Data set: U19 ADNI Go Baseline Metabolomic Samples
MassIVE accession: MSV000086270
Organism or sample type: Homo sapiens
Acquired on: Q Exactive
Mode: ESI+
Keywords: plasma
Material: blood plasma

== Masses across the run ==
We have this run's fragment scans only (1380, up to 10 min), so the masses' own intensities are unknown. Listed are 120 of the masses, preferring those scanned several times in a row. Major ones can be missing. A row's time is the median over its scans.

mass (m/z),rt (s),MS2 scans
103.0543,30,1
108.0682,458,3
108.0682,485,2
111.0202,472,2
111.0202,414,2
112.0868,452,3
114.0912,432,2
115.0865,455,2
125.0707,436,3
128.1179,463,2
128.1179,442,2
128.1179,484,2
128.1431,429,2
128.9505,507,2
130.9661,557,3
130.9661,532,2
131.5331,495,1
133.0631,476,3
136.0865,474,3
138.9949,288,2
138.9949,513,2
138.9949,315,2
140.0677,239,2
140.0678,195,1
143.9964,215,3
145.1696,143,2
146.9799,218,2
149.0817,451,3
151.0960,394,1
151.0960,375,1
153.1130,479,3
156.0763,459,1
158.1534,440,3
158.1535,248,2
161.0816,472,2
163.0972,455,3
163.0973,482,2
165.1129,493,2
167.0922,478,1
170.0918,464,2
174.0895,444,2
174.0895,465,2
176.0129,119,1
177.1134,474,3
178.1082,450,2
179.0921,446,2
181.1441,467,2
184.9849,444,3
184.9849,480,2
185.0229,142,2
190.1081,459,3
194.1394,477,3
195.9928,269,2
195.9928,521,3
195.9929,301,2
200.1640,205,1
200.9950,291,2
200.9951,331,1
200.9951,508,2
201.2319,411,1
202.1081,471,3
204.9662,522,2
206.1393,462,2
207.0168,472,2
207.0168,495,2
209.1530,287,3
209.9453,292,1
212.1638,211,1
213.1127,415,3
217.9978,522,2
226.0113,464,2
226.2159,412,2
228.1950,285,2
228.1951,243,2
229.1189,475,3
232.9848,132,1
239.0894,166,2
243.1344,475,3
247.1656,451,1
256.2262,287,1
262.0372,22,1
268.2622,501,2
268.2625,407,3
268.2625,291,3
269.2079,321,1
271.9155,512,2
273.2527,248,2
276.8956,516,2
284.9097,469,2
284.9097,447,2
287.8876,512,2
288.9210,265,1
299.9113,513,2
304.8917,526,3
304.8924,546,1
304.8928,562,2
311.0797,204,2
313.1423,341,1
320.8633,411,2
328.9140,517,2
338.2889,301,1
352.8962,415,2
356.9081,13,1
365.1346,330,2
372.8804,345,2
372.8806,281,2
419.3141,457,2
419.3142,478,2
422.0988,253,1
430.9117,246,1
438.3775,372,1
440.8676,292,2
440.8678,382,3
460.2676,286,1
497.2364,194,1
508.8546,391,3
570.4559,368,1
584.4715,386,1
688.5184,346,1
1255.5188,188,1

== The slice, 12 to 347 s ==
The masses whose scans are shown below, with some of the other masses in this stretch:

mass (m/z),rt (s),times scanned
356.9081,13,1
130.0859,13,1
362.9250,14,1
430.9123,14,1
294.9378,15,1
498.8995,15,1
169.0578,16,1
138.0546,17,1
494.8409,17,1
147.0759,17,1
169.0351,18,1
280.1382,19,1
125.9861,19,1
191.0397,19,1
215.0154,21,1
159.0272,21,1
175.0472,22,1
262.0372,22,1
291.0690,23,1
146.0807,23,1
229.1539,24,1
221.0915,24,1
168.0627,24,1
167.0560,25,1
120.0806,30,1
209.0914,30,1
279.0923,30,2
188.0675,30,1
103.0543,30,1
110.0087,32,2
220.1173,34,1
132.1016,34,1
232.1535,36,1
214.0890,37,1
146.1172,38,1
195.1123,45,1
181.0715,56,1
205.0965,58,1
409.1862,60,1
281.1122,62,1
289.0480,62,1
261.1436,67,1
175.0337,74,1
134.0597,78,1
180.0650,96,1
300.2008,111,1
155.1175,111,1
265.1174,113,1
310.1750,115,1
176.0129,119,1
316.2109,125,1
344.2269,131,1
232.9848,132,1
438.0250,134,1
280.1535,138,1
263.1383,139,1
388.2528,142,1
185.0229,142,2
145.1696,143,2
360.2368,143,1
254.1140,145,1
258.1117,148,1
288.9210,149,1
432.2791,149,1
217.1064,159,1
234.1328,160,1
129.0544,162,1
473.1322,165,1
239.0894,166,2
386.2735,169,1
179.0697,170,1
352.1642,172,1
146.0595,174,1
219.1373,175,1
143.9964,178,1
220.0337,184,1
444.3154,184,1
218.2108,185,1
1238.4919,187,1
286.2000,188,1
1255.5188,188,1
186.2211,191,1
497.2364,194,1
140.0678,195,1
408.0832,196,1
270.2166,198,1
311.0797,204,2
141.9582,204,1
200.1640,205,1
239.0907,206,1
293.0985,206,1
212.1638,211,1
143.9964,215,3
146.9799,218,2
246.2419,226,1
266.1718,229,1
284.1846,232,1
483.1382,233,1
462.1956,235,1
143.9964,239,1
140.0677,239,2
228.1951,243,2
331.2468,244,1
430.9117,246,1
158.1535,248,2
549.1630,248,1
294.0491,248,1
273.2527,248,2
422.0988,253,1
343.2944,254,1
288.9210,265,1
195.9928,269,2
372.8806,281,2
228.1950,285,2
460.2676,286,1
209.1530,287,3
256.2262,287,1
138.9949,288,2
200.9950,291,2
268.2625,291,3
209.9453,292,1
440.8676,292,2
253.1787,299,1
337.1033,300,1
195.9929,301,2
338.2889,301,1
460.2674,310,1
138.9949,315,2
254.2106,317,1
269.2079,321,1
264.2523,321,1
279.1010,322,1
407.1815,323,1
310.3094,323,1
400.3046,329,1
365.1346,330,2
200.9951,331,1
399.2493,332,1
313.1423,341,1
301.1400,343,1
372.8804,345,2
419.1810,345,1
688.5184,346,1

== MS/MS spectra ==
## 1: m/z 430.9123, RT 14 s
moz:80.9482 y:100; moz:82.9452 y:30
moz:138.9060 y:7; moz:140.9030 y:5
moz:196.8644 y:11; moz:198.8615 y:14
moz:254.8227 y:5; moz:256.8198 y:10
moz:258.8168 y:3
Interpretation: Likely salt cluster ion.

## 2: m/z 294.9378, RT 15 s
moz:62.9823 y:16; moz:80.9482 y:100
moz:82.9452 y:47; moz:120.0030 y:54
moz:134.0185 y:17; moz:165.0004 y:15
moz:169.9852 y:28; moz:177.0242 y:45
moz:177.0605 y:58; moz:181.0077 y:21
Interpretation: Likely salt cluster ion. This scan alone may not settle the call.

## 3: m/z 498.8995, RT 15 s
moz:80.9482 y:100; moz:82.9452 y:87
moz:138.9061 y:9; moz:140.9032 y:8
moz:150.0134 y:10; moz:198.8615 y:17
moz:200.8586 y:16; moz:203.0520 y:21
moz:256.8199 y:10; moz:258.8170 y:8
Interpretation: Likely salt cluster ion.

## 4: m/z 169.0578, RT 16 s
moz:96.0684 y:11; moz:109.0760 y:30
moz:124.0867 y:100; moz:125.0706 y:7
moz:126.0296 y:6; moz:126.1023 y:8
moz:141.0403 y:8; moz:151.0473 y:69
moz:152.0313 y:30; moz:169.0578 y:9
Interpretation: Ion formula C5H10N2NaO3+; adduct and structure open.

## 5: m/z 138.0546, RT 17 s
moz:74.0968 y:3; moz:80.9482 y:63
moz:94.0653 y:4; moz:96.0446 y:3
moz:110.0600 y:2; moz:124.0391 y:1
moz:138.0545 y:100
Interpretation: Ion formula C7H8NO2+; adduct and structure open. This scan alone may not settle the call.

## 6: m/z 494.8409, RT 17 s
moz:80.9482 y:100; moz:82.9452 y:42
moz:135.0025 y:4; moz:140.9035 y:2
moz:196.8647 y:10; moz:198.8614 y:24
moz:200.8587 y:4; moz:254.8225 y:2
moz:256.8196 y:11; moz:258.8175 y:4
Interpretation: Likely inorganic or metal-containing ion.

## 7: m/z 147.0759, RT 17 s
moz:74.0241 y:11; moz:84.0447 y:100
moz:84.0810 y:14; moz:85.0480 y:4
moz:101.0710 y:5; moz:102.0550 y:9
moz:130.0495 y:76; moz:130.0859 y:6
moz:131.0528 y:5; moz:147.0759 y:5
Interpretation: Neutral formula C5H10N2O3 ([M+H]+); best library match Glutamine, SMILES N=C(O)CCC(N)C(=O)O.
Peak formulas, by exact mass: 84.0447 C4H6NO+ loss of CH5NO2 | 101.0710 C4H9N2O+ loss of CH2O2 | 102.0550 C4H8NO2+ loss of CH3NO | 130.0495 C5H8NO3+ loss of NH3 | 147.0759 precursor

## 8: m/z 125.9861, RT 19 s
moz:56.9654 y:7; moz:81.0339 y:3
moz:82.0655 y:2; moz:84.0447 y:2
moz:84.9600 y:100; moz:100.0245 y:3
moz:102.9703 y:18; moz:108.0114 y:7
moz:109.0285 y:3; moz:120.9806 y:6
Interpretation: Reads as calcium adduct ion (CaC3H4NO2+).

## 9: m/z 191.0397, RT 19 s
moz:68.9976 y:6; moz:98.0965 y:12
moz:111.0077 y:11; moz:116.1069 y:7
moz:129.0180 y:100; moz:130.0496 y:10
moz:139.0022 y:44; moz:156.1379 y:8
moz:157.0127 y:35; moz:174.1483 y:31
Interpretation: Elutes with scan 7, and together they fit one molecule, C5H10N2O3, as [M+H]+ there and [M+2Na-H]+ here. Without that clue: Formula: undetermined. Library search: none.

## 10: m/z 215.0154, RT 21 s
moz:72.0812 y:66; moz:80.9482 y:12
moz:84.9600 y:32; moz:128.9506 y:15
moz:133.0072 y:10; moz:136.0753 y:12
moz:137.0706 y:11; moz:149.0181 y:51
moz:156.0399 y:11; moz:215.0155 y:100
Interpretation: Formula: undetermined. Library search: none.

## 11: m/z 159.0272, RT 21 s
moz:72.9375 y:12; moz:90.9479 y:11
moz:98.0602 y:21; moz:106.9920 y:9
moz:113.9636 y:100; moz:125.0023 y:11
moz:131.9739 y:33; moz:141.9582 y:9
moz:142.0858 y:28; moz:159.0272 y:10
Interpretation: Likely inorganic or metal-containing ion. This scan alone may not settle the call.

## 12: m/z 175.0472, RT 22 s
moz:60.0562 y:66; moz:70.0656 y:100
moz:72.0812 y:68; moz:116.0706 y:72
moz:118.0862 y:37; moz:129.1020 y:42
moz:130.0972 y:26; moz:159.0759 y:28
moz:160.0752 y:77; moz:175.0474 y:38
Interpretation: Ion formula C7H8N2NaO2+; adduct and structure open. Another ion of the same compound would help confirm this. Much of the strong signal is not assigned to this ion.

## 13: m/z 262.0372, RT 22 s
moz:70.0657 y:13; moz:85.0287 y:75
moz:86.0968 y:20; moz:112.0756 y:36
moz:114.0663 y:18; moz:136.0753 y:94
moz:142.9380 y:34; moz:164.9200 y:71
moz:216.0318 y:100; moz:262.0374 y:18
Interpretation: [M+H]+ of C9H11NO6S; best candidate, uncertain: tyrosine O-sulfate, NC(Cc1ccc(OS(=O)(=O)O)cc1)C(=O)O. Class: Carboxylic acids and derivatives.
Peak formulas, by exact mass: 70.0657 C4H8N+ | 85.0287 C4H5O2+ | 112.0756 C6H10NO+ | 136.0753 C8H10NO+ | 216.0318 C8H10NO4S+ loss of CH2O2 | 262.0374 precursor
Chance of each structure for C9H11NO6S [M+H]+: tyrosine O-sulfate, NC(Cc1ccc(OS(=O)(=O)O)cc1)C(=O)O: 61% | N-sulfotyrosine, O=C(O)C(Cc1ccc(O)cc1)NS(=O)(=O)O: 8% | not listed: 31%

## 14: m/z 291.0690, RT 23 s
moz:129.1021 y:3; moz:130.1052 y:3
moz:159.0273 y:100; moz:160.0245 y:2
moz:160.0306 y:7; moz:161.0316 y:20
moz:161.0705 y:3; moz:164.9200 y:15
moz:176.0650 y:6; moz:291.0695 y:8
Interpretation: Likely Inosine, O=c1nc[nH]c2c1ncn2C1OC(CO)C(O)C1O (C10H12N4O5, [M+Na]+). Class: Purine nucleosides.
Peak formulas, by exact mass: 159.0273 C5H4N4NaO+ | 291.0695 precursor
Chance of each structure for C10H12N4O5 [M+Na]+: Inosine, O=c1nc[nH]c2c1ncn2C1OC(CO)C(O)C1O: 80% | Allopurinol riboside, OCC1OC(n2ncc3c(O)ncnc32)C(O)C1O: 3% | not listed: 17%

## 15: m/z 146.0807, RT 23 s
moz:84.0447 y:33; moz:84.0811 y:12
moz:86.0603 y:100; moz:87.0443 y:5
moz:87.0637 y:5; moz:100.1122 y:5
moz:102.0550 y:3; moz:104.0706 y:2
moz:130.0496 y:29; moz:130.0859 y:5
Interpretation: Formula C6H11NO3, ion [M+H]+. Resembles 4-acetamidobutanoate (CC(=O)NCCCC(=O)O) but not peak for peak; possibly an isomer. (Organic acids and derivatives > Carboxylic acids and derivatives).
Peak formulas, by exact mass: 84.0811 C5H10N+ loss of CH2O3 | 86.0603 C4H8NO+ loss of C2H4O2 | 87.0443 C4H7O2+ loss of C2H5NO | 104.0706 C4H10NO2+ loss of C2H2O

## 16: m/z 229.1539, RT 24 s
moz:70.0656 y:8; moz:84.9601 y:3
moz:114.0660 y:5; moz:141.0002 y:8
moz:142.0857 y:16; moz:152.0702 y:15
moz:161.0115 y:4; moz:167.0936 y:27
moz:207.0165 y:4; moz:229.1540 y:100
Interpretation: Tentative composition C11H21N2O3+. This scan alone may not settle the call.
Peak formulas, by exact mass: 70.0656 C4H8N+ | 142.0857 C7H12NO2+ loss of C4H9NO | 152.0702 C8H10NO2+ | 167.0936 C9H13NO2+• | 229.1540 precursor

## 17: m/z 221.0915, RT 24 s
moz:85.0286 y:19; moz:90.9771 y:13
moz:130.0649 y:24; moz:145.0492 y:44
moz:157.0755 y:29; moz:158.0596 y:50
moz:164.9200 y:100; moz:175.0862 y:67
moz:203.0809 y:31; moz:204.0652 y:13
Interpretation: Likely formula C11H12N2O3 ([M+H]+, ion C11H13N2O3+).
Peak formulas, by exact mass: 85.0286 C4H5O2+ | 130.0649 C9H8N+ loss of C2H5NO3 | 157.0755 C10H9N2+ loss of CH2O2 + H2O | 158.0596 C10H8NO+ loss of CH5NO2 | 175.0862 C10H11N2O+ loss of CH2O2 | 203.0809 C11H11N2O2+ loss of H2O | 204.0652 C11H10NO3+ loss of NH3
Chance of each structure for C11H12N2O3 [M+H]+: Oxindolylalanine, NC(CC1C(=O)Nc2ccccc21)C(=O)O: 27% | 2-amino-3-(3-hydroxyindol-3-yl)propanoic acid, NC(CC1(O)C=Nc2ccccc21)C(=O)O: 6% | O=CC1CC2(O)c3ccccc3NC2(O)N1: 5% | O=C(O)C1CC2(O)c3ccccc3NC2N1: 4% | not listed: 58%

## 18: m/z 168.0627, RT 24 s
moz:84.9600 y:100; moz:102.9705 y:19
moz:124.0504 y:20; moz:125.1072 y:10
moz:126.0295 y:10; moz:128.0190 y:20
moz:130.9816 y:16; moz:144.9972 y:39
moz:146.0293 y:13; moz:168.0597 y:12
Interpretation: Elutes with scan 15, and together they fit one molecule, C6H11NO3, as [M+H]+ there and [M+Na]+ here. That would make the ion C6H11NNaO3+.

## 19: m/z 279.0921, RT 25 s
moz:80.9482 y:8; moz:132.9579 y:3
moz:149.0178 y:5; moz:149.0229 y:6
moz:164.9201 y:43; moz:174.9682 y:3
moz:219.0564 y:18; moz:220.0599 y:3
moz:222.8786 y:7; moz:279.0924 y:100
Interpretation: Tentative composition C18H16OP+. This scan alone may not settle the call.

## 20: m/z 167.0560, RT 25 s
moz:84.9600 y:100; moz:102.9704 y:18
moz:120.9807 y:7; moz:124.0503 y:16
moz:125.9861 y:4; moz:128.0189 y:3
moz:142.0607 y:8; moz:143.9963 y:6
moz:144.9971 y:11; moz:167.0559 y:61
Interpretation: Likely formula C6H6N4O2 ([M+H]+, ion C6H7N4O2+). Much of the strong signal is not assigned to this ion.

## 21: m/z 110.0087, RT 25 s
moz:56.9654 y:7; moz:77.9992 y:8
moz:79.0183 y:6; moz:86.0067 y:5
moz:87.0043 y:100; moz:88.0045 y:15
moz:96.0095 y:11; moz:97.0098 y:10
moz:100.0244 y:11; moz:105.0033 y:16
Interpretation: Reads as magnesium adduct ion (MgC3H4NO2+).

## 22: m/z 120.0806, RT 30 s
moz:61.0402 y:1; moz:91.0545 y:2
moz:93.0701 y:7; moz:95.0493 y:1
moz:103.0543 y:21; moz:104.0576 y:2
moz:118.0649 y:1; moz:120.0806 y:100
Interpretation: Ion formula C8H10N+; adduct and structure open.
Peak formulas, by exact mass: 91.0545 C7H7+ loss of CH3N | 93.0701 C7H9+ loss of HCN | 103.0543 C8H7+ loss of NH3 | 120.0806 precursor

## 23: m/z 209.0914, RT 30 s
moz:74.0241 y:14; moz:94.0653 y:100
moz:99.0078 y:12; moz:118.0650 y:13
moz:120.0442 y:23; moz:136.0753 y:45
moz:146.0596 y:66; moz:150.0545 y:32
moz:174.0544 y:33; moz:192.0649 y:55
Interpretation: C10H12N2O3, seen as [M+H]+. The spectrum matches Kynurenine, Nc1ccccc1C(=O)CC(N)C(=O)O (MSI level 2).
Peak formulas, by exact mass: 74.0241 C2H4NO2+ | 94.0653 C6H8N+ | 99.0078 C4H3O3+ | 118.0650 C8H8N+ loss of C2H5NO3 | 120.0442 C7H6NO+ loss of C3H7NO2 | 136.0753 C8H10NO+ loss of C2H3NO2 | 146.0596 C9H8NO+ loss of CH5NO2 | 150.0545 C8H8NO2+ loss of C2H5NO | 174.0544 C10H8NO2+ loss of H2O + NH3 | 192.0649 C10H10NO3+ loss of NH3

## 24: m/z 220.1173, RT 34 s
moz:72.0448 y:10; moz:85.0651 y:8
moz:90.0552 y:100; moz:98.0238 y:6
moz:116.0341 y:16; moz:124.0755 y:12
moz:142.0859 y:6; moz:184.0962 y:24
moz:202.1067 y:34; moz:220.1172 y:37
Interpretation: [M+H]+, C9H17NO5, CC(C)(CO)C(O)C(=O)NCCC(=O)O, pantothenic acid [level 2]. (Organooxygen compounds).
Peak formulas, by exact mass: 72.0448 C3H6NO+ | 85.0651 C5H9O+ | 90.0552 C3H8NO2+ | 98.0238 C4H4NO2+ | 116.0341 C4H6NO3+ | 124.0755 C7H10NO+ | 142.0859 C7H12NO2+ loss of C2H6O3 | 184.0962 C9H14NO3+ loss of 2 H2O | 202.1067 C9H16NO4+ loss of H2O | 220.1172 precursor

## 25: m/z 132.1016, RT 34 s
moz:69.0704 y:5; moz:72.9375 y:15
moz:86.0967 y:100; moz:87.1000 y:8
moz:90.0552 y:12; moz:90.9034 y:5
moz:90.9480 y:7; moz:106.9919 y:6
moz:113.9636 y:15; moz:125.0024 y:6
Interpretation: Likely formula C6H13NO2 ([M+H]+, ion C6H14NO2+).
Peak formulas, by exact mass: 69.0704 C5H9+ loss of CH5NO2 | 86.0967 C5H12N+ loss of CH2O2 | 90.0552 C3H8NO2+ loss of C3H6
Chance of each structure for C6H13NO2 [M+H]+: Leucine, CC(C)CC(N)C(=O)O: 29% | Isoleucine, CCC(C)C(N)C(=O)O: 12% | Norleucine, CCCCC(N)C(=O)O: 5% | not listed: 54%

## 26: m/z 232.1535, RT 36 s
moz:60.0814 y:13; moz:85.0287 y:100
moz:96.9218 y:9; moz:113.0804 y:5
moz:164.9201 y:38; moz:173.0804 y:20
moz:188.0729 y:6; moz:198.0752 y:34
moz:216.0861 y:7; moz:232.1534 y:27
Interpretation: CAR 4:0, C11H21NO4, [M+H]+; acylcarnitine by its class-specific fragments.
Peak formulas, by exact mass: 60.0814 C3H10N+ | 85.0287 C4H5O2+ | 173.0804 C8H13O4+ loss of C3H9N | 232.1534 precursor

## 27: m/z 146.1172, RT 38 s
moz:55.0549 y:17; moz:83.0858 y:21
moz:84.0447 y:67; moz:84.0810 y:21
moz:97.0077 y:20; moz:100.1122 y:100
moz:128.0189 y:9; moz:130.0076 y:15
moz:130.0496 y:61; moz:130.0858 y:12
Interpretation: Ion formula C7H16NO2+; adduct and structure open. Class: Carboxylic acids and derivatives.
Peak formulas, by exact mass: 55.0549 C4H7+ loss of C3H9NO2 | 83.0858 C6H11+ loss of CH5NO2 | 84.0447 C4H6NO+ | 84.0810 C5H10N+ loss of C2H6O2 | 100.1122 C6H14N+ loss of CH2O2 | 130.0858 C6H12NO2+ loss of CH4

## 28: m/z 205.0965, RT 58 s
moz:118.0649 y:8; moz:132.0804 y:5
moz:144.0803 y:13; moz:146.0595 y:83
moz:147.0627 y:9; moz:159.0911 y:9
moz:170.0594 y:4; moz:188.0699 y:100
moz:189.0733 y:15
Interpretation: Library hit: Tryptophan; C11H12N2O2; [M+H]+; OC(=O)C(N)Cc1c[nH]c2ccccc12. Could also be O=C(O)CNCc1c[nH]c2ccccc12.
Peak formulas, by exact mass: 118.0649 C8H8N+ loss of C3H5NO2 | 132.0804 C9H10N+ loss of C2H3NO2 | 144.0803 C10H10N+ loss of CH3NO2 | 146.0595 C9H8NO+ loss of C2H5NO | 159.0911 C10H11N2+ loss of CH2O2 | 170.0594 C11H8NO+ loss of H2O + NH3 | 188.0699 C11H10NO2+ loss of NH3

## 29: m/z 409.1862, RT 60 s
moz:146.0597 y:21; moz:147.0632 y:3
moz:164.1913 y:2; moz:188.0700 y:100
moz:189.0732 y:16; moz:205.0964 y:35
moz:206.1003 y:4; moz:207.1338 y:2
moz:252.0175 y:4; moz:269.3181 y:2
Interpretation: Elutes with scan 28, and the two masses fit one molecule, C11H12N2O2, as [M+H]+ there and [2M+H]+ here. So this ion is probably C22H25N4O4+.
Peak formulas, by exact mass: 146.0597 C9H8NO+ | 188.0700 C11H10NO2+ | 205.0964 C11H13N2O2+

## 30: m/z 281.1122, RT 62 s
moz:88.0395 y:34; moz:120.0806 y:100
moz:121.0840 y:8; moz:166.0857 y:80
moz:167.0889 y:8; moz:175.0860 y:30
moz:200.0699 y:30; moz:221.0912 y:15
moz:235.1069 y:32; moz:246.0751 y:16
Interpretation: C13H16N2O5, seen as [M+H]+. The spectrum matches Asp-Phe, c1cccc(CC(N=C(O)C(N)CC(=O)O)C(=O)O)c1 (MSI level 2). Class: Organic acids and derivatives > Carboxylic acids and derivatives.
Peak formulas, by exact mass: 88.0395 C3H6NO2+ | 120.0806 C8H10N+ phenylalanine immonium | 166.0857 C9H12NO2+ | 175.0860 C10H11N2O+ | 200.0699 C12H10NO2+ | 221.0912 C11H13N2O3+ loss of C2H4O2 | 235.1069 C12H15N2O3+ loss of CH2O2 | 246.0751 C13H12NO4+ loss of H2O + NH3

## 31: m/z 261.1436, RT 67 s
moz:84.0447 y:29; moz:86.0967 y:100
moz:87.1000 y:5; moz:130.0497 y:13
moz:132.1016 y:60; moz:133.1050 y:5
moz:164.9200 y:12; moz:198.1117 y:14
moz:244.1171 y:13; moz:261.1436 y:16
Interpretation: gamma-Glutamylleucine, C11H20N2O5, [M+H]+, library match (level 2). SMILES CC(C)CC(N=C(O)CCC(N)C(=O)O)C(=O)O A positional isomer or stereoisomer could give the same spectrum.
Peak formulas, by exact mass: 84.0447 C4H6NO+ | 86.0967 C5H12N+ | 130.0497 C5H8NO3+ | 132.1016 C6H14NO2+ | 198.1117 C10H16NO3+ loss of CH5NO2 | 244.1171 C11H18NO5+ loss of NH3 | 261.1436 precursor

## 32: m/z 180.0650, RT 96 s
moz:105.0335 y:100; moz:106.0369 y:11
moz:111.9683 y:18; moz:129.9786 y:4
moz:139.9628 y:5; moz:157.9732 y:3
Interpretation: Ion formula C9H10NO3+; adduct and structure open. Class: Benzene and substituted derivatives.
Peak formulas, by exact mass: 105.0335 C7H5O+ loss of C2H5NO2

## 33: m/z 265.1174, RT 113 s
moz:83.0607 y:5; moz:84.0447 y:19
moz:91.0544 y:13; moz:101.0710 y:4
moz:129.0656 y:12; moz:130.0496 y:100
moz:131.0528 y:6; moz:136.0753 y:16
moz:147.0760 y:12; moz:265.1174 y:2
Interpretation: Phenylacetylglutamine, C13H16N2O4, [M+H]+, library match (level 2). SMILES NC(=O)CCC(NC(=O)Cc1ccccc1)C(=O)O. (Carboxylic acids and derivatives).
Peak formulas, by exact mass: 83.0607 C4H7N2+ | 84.0447 C4H6NO+ | 91.0544 C7H7+ benzyl/tropylium | 101.0710 C4H9N2O+ | 129.0656 C5H9N2O2+ | 130.0496 C5H8NO3+ | 136.0753 C8H10NO+ | 147.0760 C5H11N2O3+ | 265.1174 precursor

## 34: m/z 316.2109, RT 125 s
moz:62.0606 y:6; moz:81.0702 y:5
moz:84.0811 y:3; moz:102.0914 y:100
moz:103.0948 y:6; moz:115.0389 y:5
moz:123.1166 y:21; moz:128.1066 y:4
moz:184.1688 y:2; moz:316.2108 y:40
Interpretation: Likely formula C16H29NO5 ([M+H]+, ion C16H30NO5+). Class: Fatty Acyls.
Peak formulas, by exact mass: 62.0606 C2H8NO+ | 81.0702 C6H9+ | 102.0914 C5H12NO+ | 115.0389 C5H7O3+ | 123.1166 C9H15+ | 316.2108 precursor
Chance of each structure for C16H29NO5 [M+H]+: COC(=O)CCC(=O)OCCN1C(C)(C)CC(O)CC1(C)C: 11% | CC1(C)CC(OC(=O)CCCC(=O)O)CC(C)(C)N1CCO (in silico): 3% | COC(=O)CCC(=O)OC1CC(C)(C)N(CCO)C(C)(C)C1 (in silico): 3% | not listed: 83%

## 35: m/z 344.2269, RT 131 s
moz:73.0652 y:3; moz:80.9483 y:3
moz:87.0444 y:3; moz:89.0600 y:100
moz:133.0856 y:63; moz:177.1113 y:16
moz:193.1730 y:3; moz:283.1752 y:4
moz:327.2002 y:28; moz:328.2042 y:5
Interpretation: Best structure, with high confidence: heptaethylene glycol, OCCOCCOCCOCCOCCOCCOCCO (C14H30O8, [M+NH4]+). Class: Organooxygen compounds.
Peak formulas, by exact mass: 89.0600 C4H9O2+ | 133.0856 C6H13O3+ | 177.1113 C8H17O4+ | 327.2002 C14H31O8+ loss of NH3
Chance of each structure for C14H30O8 [M+NH4]+: heptaethylene glycol, OCCOCCOCCOCCOCCOCCOCCO: 96% | not listed: 4%

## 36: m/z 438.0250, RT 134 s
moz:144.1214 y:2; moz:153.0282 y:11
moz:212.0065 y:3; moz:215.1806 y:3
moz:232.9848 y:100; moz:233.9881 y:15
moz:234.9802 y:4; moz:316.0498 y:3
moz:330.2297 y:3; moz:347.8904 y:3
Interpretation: Likely inorganic or metal-containing ion.

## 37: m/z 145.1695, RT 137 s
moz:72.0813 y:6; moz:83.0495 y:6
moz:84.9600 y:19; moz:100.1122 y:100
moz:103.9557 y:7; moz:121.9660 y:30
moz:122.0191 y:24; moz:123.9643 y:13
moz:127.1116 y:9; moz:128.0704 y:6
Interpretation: Likely formula C8H20N2 ([M+H]+, ion C8H21N2+). Class: Organonitrogen compounds.
Peak formulas, by exact mass: 72.0813 C4H10N+ loss of C4H11N | 100.1122 C6H14N+ loss of C2H7N
Chance of each structure for C8H20N2 [M+H]+: N,N'-diethylbutane-1,4-diamine, CCNCCCCNCC: 27% | not listed: 73%

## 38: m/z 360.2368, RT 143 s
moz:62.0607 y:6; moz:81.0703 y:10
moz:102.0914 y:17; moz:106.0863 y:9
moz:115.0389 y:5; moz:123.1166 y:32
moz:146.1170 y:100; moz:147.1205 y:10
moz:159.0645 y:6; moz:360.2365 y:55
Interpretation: Likely formula C18H33NO6 ([M+H]+, ion C18H34NO6+).
Peak formulas, by exact mass: 62.0607 C2H8NO+ | 81.0703 C6H9+ | 102.0914 C5H12NO+ | 106.0863 C4H12NO2+ | 115.0389 C5H7O3+ | 123.1166 C9H15+ | 146.1170 C7H16NO2+ | 159.0645 C7H11O4+ | 360.2365 precursor
Chance of each structure for C18H33NO6 [M+H]+: COC(=O)CCC(=O)OC1CC(C)(C)N(OCC(C)(C)O)C(C)(C)C1: 4% | CC(C)(O)CON1C(C)(C)CC(OC(=O)CCCC(=O)O)CC1(C)C: 3% | CC1(C)CC(O)CC(C)(C)N1CCOCCOC(=O)CCCC(=O)O (in silico): 3% | not listed: 90%

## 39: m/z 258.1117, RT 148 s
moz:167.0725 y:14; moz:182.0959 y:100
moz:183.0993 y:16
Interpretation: Likely formula C15H15NO3 ([M+H]+, ion C15H16NO3+).
Peak formulas, by exact mass: 167.0725 C12H9N+• | 182.0959 C13H12N+ loss of C2H4O3
Chance of each structure for C15H15NO3 [M+H]+: 2-(1-phenyl-1-pyridin-2-ylethoxy)acetic acid, CC(OCC(=O)O)(c1ccccc1)c1ccccn1: 16% | not listed: 84%

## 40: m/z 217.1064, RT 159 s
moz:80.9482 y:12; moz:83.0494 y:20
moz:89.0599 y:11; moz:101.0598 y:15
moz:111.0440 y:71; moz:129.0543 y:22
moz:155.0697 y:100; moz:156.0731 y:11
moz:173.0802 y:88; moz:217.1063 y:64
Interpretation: Ion formula C10H17O5+; adduct and structure open.
Peak formulas, by exact mass: 83.0494 C5H7O+ | 89.0599 C4H9O2+ | 101.0598 C5H9O2+ | 111.0440 C6H7O2+ | 129.0543 C6H9O3+ loss of C4H8O2 | 155.0697 C8H11O3+ loss of C2H6O2 | 173.0802 C8H13O4+ loss of C2H4O | 217.1063 precursor

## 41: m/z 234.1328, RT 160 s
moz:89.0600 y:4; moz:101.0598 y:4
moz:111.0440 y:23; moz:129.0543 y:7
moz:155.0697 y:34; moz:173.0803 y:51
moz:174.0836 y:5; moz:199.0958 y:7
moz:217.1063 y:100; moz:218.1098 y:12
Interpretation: Ion formula C10H20NO5+; adduct and structure open.
Peak formulas, by exact mass: 89.0600 C4H9O2+ | 101.0598 C5H9O2+ | 111.0440 C6H7O2+ | 129.0543 C6H9O3+ | 155.0697 C8H11O3+ | 173.0803 C8H13O4+ loss of C2H7NO | 199.0958 C10H15O4+ loss of H2O + NH3 | 217.1063 C10H17O5+ loss of NH3

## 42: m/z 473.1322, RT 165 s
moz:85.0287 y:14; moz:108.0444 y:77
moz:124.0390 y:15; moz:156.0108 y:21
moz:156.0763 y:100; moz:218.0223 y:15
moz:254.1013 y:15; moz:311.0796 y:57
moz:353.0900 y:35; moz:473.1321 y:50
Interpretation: Likely formula C18H24N4O9S ([M+H]+, ion C18H25N4O9S+). Class: Benzene and substituted derivatives.
Peak formulas, by exact mass: 85.0287 C4H5O2+ | 108.0444 C6H6NO+ | 124.0390 C6H6NO2+ | 156.0108 C6H6NO2S+ | 156.0763 C6H10N3O2+ | 218.0223 C6H8N3O4S+ | 254.1013 C12H16NO5+ | 473.1321 precursor
Chance of each structure for C18H24N4O9S [M+H]+: COc1cc(NS(=O)(=O)c2ccc(NC3OC(CO)C(O)C(O)C3O)cc2)nc(OC)n1 (in silico): 18% | not listed: 82%

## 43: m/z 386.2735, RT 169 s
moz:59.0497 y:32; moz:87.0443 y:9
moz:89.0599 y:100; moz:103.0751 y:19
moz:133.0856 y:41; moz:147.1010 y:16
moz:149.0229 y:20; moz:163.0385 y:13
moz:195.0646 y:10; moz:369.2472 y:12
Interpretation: Likely formula C17H36O8 ([M+NH4]+, ion C17H40NO8+). Class: Organooxygen compounds.
Peak formulas, by exact mass: 59.0497 C3H7O+ | 87.0443 C4H7O2+ | 89.0599 C4H9O2+ | 103.0751 C5H11O2+ | 133.0856 C6H13O3+ | 147.1010 C7H15O3+ | 369.2472 C17H37O8+ loss of NH3

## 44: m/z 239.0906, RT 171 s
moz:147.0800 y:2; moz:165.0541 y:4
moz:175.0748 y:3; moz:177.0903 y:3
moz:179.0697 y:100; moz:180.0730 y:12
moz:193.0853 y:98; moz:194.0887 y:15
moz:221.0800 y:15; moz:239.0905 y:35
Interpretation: Likely formula C12H14O5 ([M+H]+, ion C12H15O5+).
Peak formulas, by exact mass: 165.0541 C9H9O3+ loss of C3H6O2 | 179.0697 C10H11O3+ loss of C2H4O2 | 193.0853 C11H13O3+ loss of CH2O2 | 221.0800 C12H13O4+ loss of H2O | 239.0905 precursor
Chance of each structure for C12H14O5 [M+H]+: 3-carboxy-4-methyl-5-propylene-2-furanpropanoic acid, CC=Cc1oc(CCC(=O)O)c(C(=O)O)c1C: 40% | 3,4-dimethyl-5-carboxyethyl-2-furanacrylic acid, Cc1c(C=CC(=O)O)oc(CCC(=O)O)c1C: 5% | not listed: 55%

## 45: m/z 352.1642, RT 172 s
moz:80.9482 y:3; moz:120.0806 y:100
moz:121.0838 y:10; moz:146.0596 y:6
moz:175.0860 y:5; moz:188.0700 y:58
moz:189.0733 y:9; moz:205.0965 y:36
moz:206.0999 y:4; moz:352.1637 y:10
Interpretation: [M+H]+ of H-phe-trp-oh (C20H21N3O3); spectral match. NC(Cc1ccccc1)C(=O)NC(Cc1c[nH]c2ccccc12)C(=O)O. Class: Organic acids and derivatives > Carboxylic acids and derivatives.
Peak formulas, by exact mass: 120.0806 C8H10N+ phenylalanine immonium | 146.0596 C9H8NO+ | 175.0860 C10H11N2O+ | 188.0700 C11H10NO2+ | 205.0965 C11H13N2O2+ | 352.1637 precursor

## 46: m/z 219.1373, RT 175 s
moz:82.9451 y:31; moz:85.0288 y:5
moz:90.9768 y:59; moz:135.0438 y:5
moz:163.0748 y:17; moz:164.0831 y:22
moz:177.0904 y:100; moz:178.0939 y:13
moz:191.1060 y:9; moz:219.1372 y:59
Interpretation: Ion formula C14H19O2+; adduct and structure open. May be an in-source fragment.
Peak formulas, by exact mass: 85.0288 C4H5O2+ | 135.0438 C8H7O2+ loss of C6H12 | 163.0748 C10H11O2+ loss of C4H8 | 164.0831 C10H12O2+• | 177.0904 C11H13O2+ loss of C3H6 | 191.1060 C12H15O2+ loss of C2H4 | 219.1372 precursor

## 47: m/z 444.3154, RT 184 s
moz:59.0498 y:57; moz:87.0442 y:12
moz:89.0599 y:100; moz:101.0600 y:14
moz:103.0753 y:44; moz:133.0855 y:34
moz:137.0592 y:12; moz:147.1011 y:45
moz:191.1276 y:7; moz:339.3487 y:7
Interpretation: Likely formula C20H42O9 ([M+NH4]+, ion C20H46NO9+). Class: Organooxygen compounds.
Peak formulas, by exact mass: 59.0498 C3H7O+ | 87.0442 C4H7O2+ | 89.0599 C4H9O2+ | 101.0600 C5H9O2+ | 103.0753 C5H11O2+ | 133.0855 C6H13O3+ | 137.0592 C8H9O2+ | 147.1011 C7H15O3+ | 191.1276 C9H19O4+

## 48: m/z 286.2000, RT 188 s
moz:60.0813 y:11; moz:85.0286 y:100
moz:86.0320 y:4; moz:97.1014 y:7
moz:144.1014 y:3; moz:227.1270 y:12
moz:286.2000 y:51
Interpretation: Ion formula C15H28NO4+; adduct and structure open. Class: Fatty Acyls.
Peak formulas, by exact mass: 60.0813 C3H10N+ | 85.0286 C4H5O2+ | 97.1014 C7H13+ | 227.1270 C12H19O4+ loss of C3H9N | 286.2000 precursor

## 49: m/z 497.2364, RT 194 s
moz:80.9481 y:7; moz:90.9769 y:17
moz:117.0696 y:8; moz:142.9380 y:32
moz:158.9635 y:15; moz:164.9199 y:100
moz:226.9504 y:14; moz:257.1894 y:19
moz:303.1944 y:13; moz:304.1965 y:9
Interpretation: Ion formula C25H37O10+; adduct and structure open. This scan alone may not settle the call. Much of the strong signal is not assigned to this ion.

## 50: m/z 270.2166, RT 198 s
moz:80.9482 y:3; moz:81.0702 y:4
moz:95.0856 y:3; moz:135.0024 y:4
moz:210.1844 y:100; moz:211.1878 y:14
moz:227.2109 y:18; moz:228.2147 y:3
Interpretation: Likely formula C14H27N3O2 ([M+H]+, ion C14H28N3O2+).
Peak formulas, by exact mass: 210.1844 C13H24NO+ loss of CH4N2O | 227.2109 C13H27N2O+ loss of HNCO

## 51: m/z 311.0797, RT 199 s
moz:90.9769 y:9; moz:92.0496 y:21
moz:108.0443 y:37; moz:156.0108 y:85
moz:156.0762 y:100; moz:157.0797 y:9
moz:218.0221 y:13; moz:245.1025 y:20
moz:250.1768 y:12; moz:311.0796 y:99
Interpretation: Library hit: Sulfadimethoxine; C12H14N4O4S; [M+H]+; COc1cc(NS(=O)(=O)c2ccc(N)cc2)nc(OC)n1. Could also be Sulfadoxine (COc1ncnc(NS(=O)(=O)c2ccc(N)cc2)c1OC). Belongs to Benzenoids / Benzene and substituted derivatives.
Peak formulas, by exact mass: 92.0496 C6H6N+ | 108.0443 C6H6NO+ | 156.0108 C6H6NO2S+ | 156.0762 C6H10N3O2+ | 218.0221 C6H8N3O4S+ loss of C6H7N | 245.1025 C12H13N4O2+ loss of H2O2S | 311.0796 precursor

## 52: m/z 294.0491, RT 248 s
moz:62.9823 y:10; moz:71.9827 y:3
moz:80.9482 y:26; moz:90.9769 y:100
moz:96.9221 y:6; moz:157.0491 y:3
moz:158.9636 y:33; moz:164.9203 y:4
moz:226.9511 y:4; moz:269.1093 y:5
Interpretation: Likely inorganic or metal-containing ion.

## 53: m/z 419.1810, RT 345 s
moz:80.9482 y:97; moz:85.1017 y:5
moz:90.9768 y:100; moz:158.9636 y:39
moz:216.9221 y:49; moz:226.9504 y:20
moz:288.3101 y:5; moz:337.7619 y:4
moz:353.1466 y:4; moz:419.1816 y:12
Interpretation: Tentative composition C24H28NaO5+. Another ion of the same compound would help confirm this. Much of the strong signal is not assigned to this ion.

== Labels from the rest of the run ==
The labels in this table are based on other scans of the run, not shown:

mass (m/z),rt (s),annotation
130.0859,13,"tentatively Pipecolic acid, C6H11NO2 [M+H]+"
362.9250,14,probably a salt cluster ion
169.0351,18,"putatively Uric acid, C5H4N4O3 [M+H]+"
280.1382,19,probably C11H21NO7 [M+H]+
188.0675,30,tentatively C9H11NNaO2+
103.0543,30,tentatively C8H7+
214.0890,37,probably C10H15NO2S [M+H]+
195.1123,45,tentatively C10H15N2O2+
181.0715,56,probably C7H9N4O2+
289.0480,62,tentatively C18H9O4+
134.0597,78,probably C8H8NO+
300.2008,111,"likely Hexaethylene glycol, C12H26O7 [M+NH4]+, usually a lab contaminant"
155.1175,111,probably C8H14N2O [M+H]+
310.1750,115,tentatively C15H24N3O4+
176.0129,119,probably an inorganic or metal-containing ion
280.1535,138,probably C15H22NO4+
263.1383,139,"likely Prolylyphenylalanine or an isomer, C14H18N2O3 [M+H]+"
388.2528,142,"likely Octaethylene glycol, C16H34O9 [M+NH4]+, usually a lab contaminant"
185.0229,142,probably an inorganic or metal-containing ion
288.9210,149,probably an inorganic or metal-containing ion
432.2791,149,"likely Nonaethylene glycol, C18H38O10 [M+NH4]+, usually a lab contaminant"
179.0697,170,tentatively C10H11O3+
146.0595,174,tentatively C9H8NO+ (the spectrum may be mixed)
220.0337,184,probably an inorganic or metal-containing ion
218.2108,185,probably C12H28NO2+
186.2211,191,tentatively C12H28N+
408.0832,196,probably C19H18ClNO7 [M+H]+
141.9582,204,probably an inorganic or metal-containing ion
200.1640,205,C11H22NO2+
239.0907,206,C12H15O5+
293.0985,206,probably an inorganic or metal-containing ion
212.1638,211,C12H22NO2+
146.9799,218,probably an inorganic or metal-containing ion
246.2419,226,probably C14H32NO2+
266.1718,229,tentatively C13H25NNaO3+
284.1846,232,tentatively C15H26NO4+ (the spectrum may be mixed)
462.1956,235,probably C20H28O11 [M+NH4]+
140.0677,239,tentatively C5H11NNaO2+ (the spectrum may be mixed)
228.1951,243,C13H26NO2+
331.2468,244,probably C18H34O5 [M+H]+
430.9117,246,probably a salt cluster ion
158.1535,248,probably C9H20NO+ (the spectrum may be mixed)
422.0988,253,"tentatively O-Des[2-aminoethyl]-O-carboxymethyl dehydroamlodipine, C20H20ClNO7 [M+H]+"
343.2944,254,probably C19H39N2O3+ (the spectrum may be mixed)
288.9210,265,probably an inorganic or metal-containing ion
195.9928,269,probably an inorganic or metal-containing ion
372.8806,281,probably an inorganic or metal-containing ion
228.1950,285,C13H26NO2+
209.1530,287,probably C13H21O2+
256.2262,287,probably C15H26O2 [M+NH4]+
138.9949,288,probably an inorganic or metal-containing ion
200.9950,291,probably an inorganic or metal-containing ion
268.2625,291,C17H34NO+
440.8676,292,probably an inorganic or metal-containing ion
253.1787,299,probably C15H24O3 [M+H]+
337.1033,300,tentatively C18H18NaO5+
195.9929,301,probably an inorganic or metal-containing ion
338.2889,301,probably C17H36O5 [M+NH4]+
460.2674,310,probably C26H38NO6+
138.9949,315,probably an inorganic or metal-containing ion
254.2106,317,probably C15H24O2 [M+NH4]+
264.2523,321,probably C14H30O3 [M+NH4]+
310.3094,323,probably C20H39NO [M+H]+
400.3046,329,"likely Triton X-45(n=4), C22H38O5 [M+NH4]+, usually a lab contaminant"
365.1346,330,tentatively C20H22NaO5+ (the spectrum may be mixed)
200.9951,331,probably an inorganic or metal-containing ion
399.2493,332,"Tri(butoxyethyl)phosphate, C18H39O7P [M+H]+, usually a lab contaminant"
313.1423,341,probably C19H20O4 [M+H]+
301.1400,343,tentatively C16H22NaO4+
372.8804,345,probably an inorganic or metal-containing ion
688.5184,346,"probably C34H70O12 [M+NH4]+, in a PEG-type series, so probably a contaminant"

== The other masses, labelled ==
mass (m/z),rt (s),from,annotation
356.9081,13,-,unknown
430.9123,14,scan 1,probably a salt cluster ion
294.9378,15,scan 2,probably a salt cluster ion
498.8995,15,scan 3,probably a salt cluster ion
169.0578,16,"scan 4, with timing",probably [M+Na]+ of the molecule that gives 147.0759 (putatively Glutamine)
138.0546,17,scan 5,probably C7H8NO2+
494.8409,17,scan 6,probably an inorganic or metal-containing ion
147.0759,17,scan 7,"putatively Glutamine, C5H10N2O3 [M+H]+"
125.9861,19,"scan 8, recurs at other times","probably a calcium adduct ion (perhaps background, or a peak's tail)"
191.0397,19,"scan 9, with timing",probably [M+2Na-H]+ of the molecule that gives 147.0759 (putatively Glutamine)
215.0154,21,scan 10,unknown
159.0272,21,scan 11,probably an inorganic or metal-containing ion
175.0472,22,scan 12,probably C7H8N2NaO2+ (the spectrum may be mixed)
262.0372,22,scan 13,"tentatively tyrosine O-sulfate, C9H11NO6S [M+H]+"
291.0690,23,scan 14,"likely Inosine, C10H12N4O5 [M+Na]+"
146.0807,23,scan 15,"tentatively 4-acetamidobutanoate or an isomer, C6H11NO3 [M+H]+"
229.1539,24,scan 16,tentatively C11H21N2O3+
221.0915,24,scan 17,probably C11H12N2O3 [M+H]+
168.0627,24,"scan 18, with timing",probably [M+Na]+ of the molecule that gives 146.0807 (tentatively 4-acetamidobutanoate or an isomer)
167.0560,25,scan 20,probably C6H6N4O2 [M+H]+ (the spectrum may be mixed)
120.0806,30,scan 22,C8H10N+
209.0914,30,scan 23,"putatively Kynurenine, C10H12N2O3 [M+H]+"
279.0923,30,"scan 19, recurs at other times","tentatively C18H16OP+ (perhaps background, or a peak's tail)"
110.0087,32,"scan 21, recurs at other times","probably a magnesium adduct ion (perhaps background, or a peak's tail)"
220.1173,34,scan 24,"putatively pantothenic acid, C9H17NO5 [M+H]+"
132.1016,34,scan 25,probably C6H13NO2 [M+H]+
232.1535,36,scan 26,"CAR 4:0, C11H21NO4 [M+H]+"
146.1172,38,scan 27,C7H16NO2+
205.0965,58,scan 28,"putatively Tryptophan or an isomer, C11H12N2O2 [M+H]+"
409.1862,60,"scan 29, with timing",probably [2M+H]+ of the molecule that gives 205.0965 (putatively Tryptophan or an isomer)
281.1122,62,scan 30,"putatively Asp-Phe, C13H16N2O5 [M+H]+"
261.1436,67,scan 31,"putatively gamma-Glutamylleucine or an isomer, C11H20N2O5 [M+H]+"
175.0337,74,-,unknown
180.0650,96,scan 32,C9H10NO3+
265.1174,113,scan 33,"putatively Phenylacetylglutamine, C13H16N2O4 [M+H]+"
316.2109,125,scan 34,probably C16H29NO5 [M+H]+
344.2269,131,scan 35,"heptaethylene glycol, C14H30O8 [M+NH4]+, usually a lab contaminant"
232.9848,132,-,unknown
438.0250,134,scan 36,probably an inorganic or metal-containing ion
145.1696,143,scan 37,probably C8H20N2 [M+H]+
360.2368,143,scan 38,probably C18H33NO6 [M+H]+
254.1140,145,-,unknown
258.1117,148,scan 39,probably C15H15NO3 [M+H]+
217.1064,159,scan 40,C10H17O5+
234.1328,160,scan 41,C10H20NO5+
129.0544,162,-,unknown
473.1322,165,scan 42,probably C18H24N4O9S [M+H]+
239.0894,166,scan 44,probably C12H14O5 [M+H]+
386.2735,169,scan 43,probably C17H36O8 [M+NH4]+
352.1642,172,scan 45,"putatively H-phe-trp-oh, C20H21N3O3 [M+H]+"
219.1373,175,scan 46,C14H19O2+
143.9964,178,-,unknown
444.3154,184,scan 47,probably C20H42O9 [M+NH4]+
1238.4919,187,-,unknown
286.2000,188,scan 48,C15H28NO4+
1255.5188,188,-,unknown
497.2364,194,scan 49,probably C25H37O10+ (the spectrum may be mixed)
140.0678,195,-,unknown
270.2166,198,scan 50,probably C14H27N3O2 [M+H]+
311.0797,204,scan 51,"putatively Sulfadimethoxine or an isomer, C12H14N4O4S [M+H]+, often an added standard"
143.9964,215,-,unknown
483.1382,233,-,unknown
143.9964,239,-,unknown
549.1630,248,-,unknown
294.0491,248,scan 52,probably an inorganic or metal-containing ion
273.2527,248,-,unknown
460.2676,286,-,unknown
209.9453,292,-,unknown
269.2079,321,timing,probably [M+Na]+ of the molecule that gives 264.2523 (C14H30O3)
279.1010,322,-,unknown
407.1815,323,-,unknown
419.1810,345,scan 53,tentatively C24H28NaO5+ (the spectrum may be mixed)

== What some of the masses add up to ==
- At 17 s, 3 masses probably come from one molecule, putatively Glutamine (C5H10N2O3): 147.0759 [M+H]+, 169.0578 [M+Na]+ and 191.0397 [M+2Na-H]+.
- At 23 s, 2 masses probably come from one molecule, tentatively 4-acetamidobutanoate or an isomer (C6H11NO3): 146.0807 [M+H]+ and 168.0627 [M+Na]+.
- At 58 s, 2 masses probably come from one molecule, putatively Tryptophan or an isomer (C11H12N2O2): 205.0965 [M+H]+ and 409.1862 [2M+H]+.
- At 321 s, 2 masses probably come from one molecule, C14H30O3: 264.2523 [M+NH4]+ and 269.2079 [M+Na]+.